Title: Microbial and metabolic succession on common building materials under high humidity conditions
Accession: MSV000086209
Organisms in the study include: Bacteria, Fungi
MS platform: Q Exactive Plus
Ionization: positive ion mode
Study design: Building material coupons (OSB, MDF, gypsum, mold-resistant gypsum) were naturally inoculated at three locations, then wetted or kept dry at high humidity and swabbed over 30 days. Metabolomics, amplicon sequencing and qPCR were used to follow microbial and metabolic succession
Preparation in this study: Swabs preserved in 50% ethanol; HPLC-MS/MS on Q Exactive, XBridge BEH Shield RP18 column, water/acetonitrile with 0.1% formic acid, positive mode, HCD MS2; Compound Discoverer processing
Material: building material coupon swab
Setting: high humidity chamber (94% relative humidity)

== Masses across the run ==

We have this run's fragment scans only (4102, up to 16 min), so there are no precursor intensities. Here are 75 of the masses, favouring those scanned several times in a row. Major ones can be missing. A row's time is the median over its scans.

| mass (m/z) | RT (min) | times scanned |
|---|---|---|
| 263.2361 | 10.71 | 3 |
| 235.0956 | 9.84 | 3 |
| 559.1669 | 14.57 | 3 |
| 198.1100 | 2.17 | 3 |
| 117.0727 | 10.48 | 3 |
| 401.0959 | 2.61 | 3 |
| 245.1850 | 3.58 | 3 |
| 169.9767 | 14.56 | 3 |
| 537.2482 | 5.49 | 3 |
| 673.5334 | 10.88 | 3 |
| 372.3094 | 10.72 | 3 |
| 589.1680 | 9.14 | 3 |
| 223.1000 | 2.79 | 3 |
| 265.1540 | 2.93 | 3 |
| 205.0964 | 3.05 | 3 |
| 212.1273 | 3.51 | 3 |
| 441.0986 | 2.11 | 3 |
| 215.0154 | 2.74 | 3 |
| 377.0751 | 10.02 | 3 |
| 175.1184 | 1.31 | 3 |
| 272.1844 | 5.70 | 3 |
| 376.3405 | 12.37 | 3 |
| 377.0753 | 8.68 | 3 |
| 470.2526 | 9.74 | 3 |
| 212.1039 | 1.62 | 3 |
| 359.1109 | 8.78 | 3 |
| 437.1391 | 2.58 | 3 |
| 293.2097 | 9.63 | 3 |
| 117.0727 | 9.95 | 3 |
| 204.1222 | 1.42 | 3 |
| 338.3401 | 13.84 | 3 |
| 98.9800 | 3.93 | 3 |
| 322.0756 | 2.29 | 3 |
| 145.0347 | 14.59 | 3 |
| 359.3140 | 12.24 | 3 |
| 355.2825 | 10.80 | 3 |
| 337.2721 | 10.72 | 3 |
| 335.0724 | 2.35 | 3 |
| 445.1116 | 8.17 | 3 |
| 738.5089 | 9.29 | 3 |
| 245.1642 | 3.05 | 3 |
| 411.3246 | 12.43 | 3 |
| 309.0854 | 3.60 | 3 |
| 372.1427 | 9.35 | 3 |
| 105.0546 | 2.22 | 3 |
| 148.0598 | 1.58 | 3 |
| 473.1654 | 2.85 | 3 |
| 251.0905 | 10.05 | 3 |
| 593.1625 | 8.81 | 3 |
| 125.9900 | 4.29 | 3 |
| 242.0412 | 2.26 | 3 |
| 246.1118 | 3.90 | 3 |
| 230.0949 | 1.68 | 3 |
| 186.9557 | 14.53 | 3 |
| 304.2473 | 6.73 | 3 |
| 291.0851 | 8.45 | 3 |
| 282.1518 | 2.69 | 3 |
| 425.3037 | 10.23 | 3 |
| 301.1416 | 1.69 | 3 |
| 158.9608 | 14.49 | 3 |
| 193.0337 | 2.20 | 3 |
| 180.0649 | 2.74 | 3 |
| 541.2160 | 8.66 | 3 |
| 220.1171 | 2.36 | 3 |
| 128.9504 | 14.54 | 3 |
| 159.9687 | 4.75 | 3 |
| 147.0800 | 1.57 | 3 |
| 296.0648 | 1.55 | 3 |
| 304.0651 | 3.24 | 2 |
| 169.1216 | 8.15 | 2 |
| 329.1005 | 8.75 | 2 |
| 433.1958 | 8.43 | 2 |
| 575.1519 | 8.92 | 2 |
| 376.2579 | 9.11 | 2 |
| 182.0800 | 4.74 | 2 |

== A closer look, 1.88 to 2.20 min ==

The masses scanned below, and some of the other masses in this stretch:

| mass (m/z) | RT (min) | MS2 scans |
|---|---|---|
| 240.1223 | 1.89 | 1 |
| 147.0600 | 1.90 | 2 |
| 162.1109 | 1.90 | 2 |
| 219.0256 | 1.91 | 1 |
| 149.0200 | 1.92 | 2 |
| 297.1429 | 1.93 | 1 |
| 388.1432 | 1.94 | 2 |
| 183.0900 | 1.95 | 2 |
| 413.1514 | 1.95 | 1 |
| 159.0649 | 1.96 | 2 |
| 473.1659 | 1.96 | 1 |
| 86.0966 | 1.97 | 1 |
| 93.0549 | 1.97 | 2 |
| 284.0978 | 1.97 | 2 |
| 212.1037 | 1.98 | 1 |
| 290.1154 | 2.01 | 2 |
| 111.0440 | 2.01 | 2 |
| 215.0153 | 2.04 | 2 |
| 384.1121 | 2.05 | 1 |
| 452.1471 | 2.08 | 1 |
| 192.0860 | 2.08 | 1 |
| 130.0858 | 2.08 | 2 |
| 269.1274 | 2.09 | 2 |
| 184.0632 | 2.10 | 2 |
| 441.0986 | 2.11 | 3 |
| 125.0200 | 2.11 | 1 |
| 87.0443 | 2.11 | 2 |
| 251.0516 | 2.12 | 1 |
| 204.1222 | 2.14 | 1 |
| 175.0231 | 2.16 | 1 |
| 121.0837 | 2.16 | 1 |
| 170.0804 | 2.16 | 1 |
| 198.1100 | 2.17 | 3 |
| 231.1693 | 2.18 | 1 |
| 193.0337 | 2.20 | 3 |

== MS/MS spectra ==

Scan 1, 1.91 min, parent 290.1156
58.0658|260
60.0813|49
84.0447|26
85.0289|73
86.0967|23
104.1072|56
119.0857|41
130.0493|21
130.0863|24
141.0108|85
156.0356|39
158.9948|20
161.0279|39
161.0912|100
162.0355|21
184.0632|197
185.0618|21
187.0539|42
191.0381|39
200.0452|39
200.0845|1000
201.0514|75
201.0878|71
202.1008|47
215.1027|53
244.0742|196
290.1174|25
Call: Mass differences fit C2H6O to 244.0742. Candidate ion formulas, none certain: C11H20N3O4S+ 0.52. The first would be C11H19N3O4S as [M+H]+. Assuming C11H20N3O4S+: fragment formulas: 244.0742 C9H14N3O3S+, 215.1027 C9H15N2O4+, 202.1008 C8H16N3OS+, 200.0845 C8H14N3OS+, 187.0539 C7H11N2O2S+, 184.0632 C5H14NO4S+, 161.0912 C6H13N2O3+, 141.0108 C5H5N2OS+, 119.0857 C9H11+, 104.1072 C5H14NO+, 85.0289 C4H5O2+, 60.0813 C3H10N+, 58.0658 C3H8N+. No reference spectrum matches.

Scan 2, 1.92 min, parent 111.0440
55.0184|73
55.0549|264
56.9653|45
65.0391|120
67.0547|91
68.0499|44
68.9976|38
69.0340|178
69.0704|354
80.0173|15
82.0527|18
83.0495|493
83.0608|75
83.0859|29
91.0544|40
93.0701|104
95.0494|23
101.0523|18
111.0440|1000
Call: Ion C6H7O2+, likely [M+H]+ of C6H6O2; structure open.
Peaks:
- 111.0440 C6H7O2+ (precursor)
- 83.0495 C5H7O+ loss of CO
- 69.0340 C4H5O+ loss of C2H2O
- 68.9976 C3HO2+ loss of C3H6
- 67.0547 C5H7+ loss of CO2
- 65.0391 C5H5+ loss of CH2O2
- 55.0549 C4H7+ loss of C2O2
- 55.0184 C3H3O+ loss of C3H4O

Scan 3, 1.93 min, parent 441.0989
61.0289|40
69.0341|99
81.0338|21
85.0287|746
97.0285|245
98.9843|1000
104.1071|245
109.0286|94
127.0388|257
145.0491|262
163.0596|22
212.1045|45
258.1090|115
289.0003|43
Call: Ion C12H26O15P+, likely [M+H]+ of C12H25O15P; structure open.
Peaks:
- 145.0491 C6H9O4+
- 127.0388 C6H7O3+
- 109.0286 C6H5O2+
- 98.9843 H4O4P+
- 97.0285 C5H5O2+
- 85.0287 C4H5O2+
- 69.0341 C4H5O+

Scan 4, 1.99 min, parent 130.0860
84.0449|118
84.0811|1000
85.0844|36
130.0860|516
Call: Tentatively Pipecolic acid, O=C(O)C1CCCCN1 (C6H11NO2, [M+H]+).
Ranked candidates for C6H11NO2 [M+H]+:
- Pipecolic acid, O=C(O)C1CCCCN1 0.69
- none of these 0.31
Peaks:
- 130.0860 C6H12NO2+ (precursor)
- 84.0811 C5H10N+ loss of CH2O2
- 84.0449 C4H6NO+ loss of C2H6O

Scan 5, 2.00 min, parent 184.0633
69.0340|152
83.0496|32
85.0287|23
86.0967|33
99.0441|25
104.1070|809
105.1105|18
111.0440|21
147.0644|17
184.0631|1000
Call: Tentative composition C5H14NO4S+. Class: Organic sulfuric acids and derivatives.
Peaks:
- 184.0631 C5H14NO4S+ (precursor)
- 104.1070 C5H14NO+ loss of SO3
- 86.0967 C5H12N+ loss of H2O4S
- 69.0340 C4H5O+

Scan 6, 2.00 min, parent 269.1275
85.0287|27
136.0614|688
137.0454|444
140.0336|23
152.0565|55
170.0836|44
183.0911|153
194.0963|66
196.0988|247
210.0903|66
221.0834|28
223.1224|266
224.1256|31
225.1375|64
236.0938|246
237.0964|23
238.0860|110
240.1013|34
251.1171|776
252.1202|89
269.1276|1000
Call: Ion C16H17N2O2+, likely [M+H]+ of C16H16N2O2; structure open.
Ranked candidates for C16H16N2O2 [M+H]+:
- Rugulovasine B, CNC1Cc2c[nH]c3cccc(c23)C12C=C(C)C(=O)O2 0.30
- CC1=CC2(O)c3cccc4[nH]cc(c34)CC2N(C)C1=O 0.18
- CN1CC(C(=O)O)=CC2c3cccc4[nH]cc(c34)CC21 0.07
- none of these 0.45
Peaks:
- 269.1276 C16H17N2O2+ (precursor)
- 251.1171 C16H15N2O+ loss of H2O
- 240.1013 C15H14NO2+ loss of CH3N
- 238.0860 C15H12NO2+ loss of CH5N
- 236.0938 C15H12N2O+•
- 225.1375 C15H17N2+ loss of CO2
- 223.1224 C15H15N2+ loss of CH2O2
- 210.0903 C14H12NO+ loss of C2H5NO
- 196.0988 C13H12N2+•
- 194.0963 C14H12N+ loss of C2H5NO2
- 183.0911 C12H11N2+ loss of C4H6O2

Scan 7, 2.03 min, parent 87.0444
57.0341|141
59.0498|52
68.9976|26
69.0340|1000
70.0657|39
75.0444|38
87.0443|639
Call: Ion C4H7O2+, likely [M+H]+ of C4H6O2; structure open.
Peaks:
- 87.0443 C4H7O2+ (precursor)
- 69.0340 C4H5O+ loss of H2O
- 59.0498 C3H7O+ loss of CO
- 57.0341 C3H5O+ loss of CH2O

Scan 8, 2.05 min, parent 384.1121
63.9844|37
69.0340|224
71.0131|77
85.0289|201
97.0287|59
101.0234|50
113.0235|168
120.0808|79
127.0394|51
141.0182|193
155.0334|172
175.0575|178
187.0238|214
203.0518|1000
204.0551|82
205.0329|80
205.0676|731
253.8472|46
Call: Tentative composition C13H22NO12+. Much of the strong signal is not assigned to this ion.

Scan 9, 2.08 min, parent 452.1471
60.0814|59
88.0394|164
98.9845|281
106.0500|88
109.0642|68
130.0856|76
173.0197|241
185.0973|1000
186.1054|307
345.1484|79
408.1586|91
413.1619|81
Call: By mass alone: 106.0500 C3H8NO3+, 88.0394 C3H6NO2+, 60.0814 C3H10N+. No formula scored well. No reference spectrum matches.

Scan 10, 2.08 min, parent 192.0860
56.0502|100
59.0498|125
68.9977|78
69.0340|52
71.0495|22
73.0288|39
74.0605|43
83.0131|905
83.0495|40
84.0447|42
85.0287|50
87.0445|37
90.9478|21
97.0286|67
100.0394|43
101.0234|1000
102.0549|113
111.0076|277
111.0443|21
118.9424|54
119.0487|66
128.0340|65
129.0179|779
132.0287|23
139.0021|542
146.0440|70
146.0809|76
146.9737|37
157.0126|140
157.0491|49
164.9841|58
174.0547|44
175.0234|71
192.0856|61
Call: Ion C7H14NO5+, likely [M+NH4]+ of C7H10O5; structure open.
Peaks:
- 192.0856 C7H14NO5+ (precursor)
- 157.0491 C7H9O4+ loss of H2O + NH3
- 129.0179 C5H5O4+
- 111.0076 C5H3O3+
- 101.0234 C4H5O3+ loss of C3H9NO2
- 97.0286 C5H5O2+
- 85.0287 C4H5O2+
- 83.0131 C4H3O2+
- 69.0340 C4H5O+
- 68.9977 C3HO2+
- 59.0498 C3H7O+

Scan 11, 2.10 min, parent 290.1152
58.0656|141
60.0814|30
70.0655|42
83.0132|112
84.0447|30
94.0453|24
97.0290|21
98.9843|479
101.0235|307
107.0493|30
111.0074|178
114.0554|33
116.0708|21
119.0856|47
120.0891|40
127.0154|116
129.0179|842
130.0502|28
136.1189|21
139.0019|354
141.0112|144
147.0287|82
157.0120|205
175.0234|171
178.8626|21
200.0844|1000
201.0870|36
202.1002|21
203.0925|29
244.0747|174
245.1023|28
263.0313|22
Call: Mass differences fit C2H6O to 244.0747. By mass alone: 111.0074 C5H3O3+, 101.0235 C4H5O3+, 83.0132 C4H3O2+, 58.0656 C3H8N+. No formula scored well. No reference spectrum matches.

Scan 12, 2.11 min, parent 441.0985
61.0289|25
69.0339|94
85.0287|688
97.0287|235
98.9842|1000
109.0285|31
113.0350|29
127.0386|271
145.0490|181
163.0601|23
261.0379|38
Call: Ion C12H26O15P+, likely [M+H]+ of C12H25O15P; structure open.
Peaks:
- 145.0490 C6H9O4+
- 127.0386 C6H7O3+
- 98.9842 H4O4P+
- 97.0287 C5H5O2+
- 85.0287 C4H5O2+
- 69.0339 C4H5O+

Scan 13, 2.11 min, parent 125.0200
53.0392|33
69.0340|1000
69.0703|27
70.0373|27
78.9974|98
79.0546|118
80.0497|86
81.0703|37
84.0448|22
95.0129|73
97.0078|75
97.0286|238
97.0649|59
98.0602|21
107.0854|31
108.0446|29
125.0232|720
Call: Tentative composition C6H5O3+.
Ranked candidates for C6H4O3 [M+H]+:
- 2,5-Furandicarboxaldehyde, O=Cc1ccc(C=O)o1 0.10
- 2-oxopyran-4-carbaldehyde, O=Cc1ccoc(=O)c1 0.06
- propa-1,2-diene-1,1,3-tricarbaldehyde, O=CC=C=C(C=O)C=O 0.04
- 6-oxopyran-2-carbaldehyde, O=Cc1cccc(=O)o1 0.04
- none of these 0.76
Peaks:
- 125.0232 C6H5O3+ (precursor)
- 97.0286 C5H5O2+ loss of CO
- 95.0129 C5H3O2+ loss of CH2O
- 69.0340 C4H5O+ loss of C2O2

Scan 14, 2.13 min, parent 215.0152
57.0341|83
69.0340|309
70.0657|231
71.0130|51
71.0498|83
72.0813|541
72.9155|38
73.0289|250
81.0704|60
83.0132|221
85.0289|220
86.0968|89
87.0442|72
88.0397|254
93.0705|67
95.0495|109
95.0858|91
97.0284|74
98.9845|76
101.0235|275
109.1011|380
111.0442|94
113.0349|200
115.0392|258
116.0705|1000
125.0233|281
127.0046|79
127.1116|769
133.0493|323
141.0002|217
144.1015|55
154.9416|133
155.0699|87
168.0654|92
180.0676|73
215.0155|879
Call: By mass alone: 115.0392 C5H7O3+, 101.0235 C4H5O3+, 87.0442 C4H7O2+, 85.0289 C4H5O2+, 83.0132 C4H3O2+, 73.0289 C3H5O2+, 71.0130 C3H3O2+, 57.0341 C3H5O+. No formula scored well. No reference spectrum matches.

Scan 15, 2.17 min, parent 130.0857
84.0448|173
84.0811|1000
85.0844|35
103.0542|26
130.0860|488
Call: Tentatively Pipecolic acid, O=C(O)C1CCCCN1 (C6H11NO2, [M+H]+). Class: Carboxylic acids and derivatives.
Ranked candidates for C6H11NO2 [M+H]+:
- Pipecolic acid, O=C(O)C1CCCCN1 0.69
- none of these 0.31
Peaks:
- 130.0860 C6H12NO2+ (precursor)
- 84.0811 C5H10N+ loss of CH2O2
- 84.0448 C4H6NO+ loss of C2H6O

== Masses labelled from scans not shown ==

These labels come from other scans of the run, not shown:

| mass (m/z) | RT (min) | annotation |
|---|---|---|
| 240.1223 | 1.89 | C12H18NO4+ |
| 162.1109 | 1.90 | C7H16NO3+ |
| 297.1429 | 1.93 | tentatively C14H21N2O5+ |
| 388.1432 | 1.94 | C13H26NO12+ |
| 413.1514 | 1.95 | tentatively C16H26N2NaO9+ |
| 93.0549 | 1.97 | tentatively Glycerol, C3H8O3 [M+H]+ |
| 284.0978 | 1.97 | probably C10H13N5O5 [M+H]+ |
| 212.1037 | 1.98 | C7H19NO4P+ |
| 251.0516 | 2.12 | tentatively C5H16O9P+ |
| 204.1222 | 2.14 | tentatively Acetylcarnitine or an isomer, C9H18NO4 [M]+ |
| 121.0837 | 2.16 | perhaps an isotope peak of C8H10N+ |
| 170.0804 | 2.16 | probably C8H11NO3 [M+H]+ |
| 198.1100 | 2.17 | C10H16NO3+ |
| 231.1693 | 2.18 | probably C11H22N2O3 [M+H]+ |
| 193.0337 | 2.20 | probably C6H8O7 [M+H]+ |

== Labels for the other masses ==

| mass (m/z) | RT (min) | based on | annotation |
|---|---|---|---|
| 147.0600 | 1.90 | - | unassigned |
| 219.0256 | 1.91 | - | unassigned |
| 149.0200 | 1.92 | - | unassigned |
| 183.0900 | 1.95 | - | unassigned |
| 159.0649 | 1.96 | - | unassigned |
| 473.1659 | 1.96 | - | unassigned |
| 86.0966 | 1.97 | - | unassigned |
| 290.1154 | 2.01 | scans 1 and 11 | unassigned |
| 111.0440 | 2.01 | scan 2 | probably C6H6O2 [M+H]+ |
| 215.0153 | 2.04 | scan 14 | unassigned |
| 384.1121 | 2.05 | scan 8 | tentatively C13H22NO12+ (the spectrum may be mixed) |
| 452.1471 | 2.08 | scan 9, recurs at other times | unassigned (perhaps background, or a peak's tail) |
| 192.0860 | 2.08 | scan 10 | probably C7H10O5 [M+NH4]+ |
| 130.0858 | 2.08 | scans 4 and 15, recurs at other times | tentatively Pipecolic acid, C6H11NO2 [M+H]+ (perhaps background, or a peak's tail) |
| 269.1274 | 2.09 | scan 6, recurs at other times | probably C16H16N2O2 [M+H]+ (perhaps background, or a peak's tail) |
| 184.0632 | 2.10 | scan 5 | tentatively C5H14NO4S+ |
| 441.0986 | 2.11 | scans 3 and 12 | probably C12H25O15P [M+H]+ |
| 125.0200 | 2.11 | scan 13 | tentatively C6H5O3+ |
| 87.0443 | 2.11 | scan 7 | probably C4H6O2 [M+H]+ |
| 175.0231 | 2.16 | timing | probably [M+H-H2O]+ of the molecule that gives 193.0337 (C6H8O7) |

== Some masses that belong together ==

- At 2.20 min, 2 masses probably come from one molecule, C6H8O7: 193.0337 [M+H]+ and 175.0231 [M+H-H2O]+.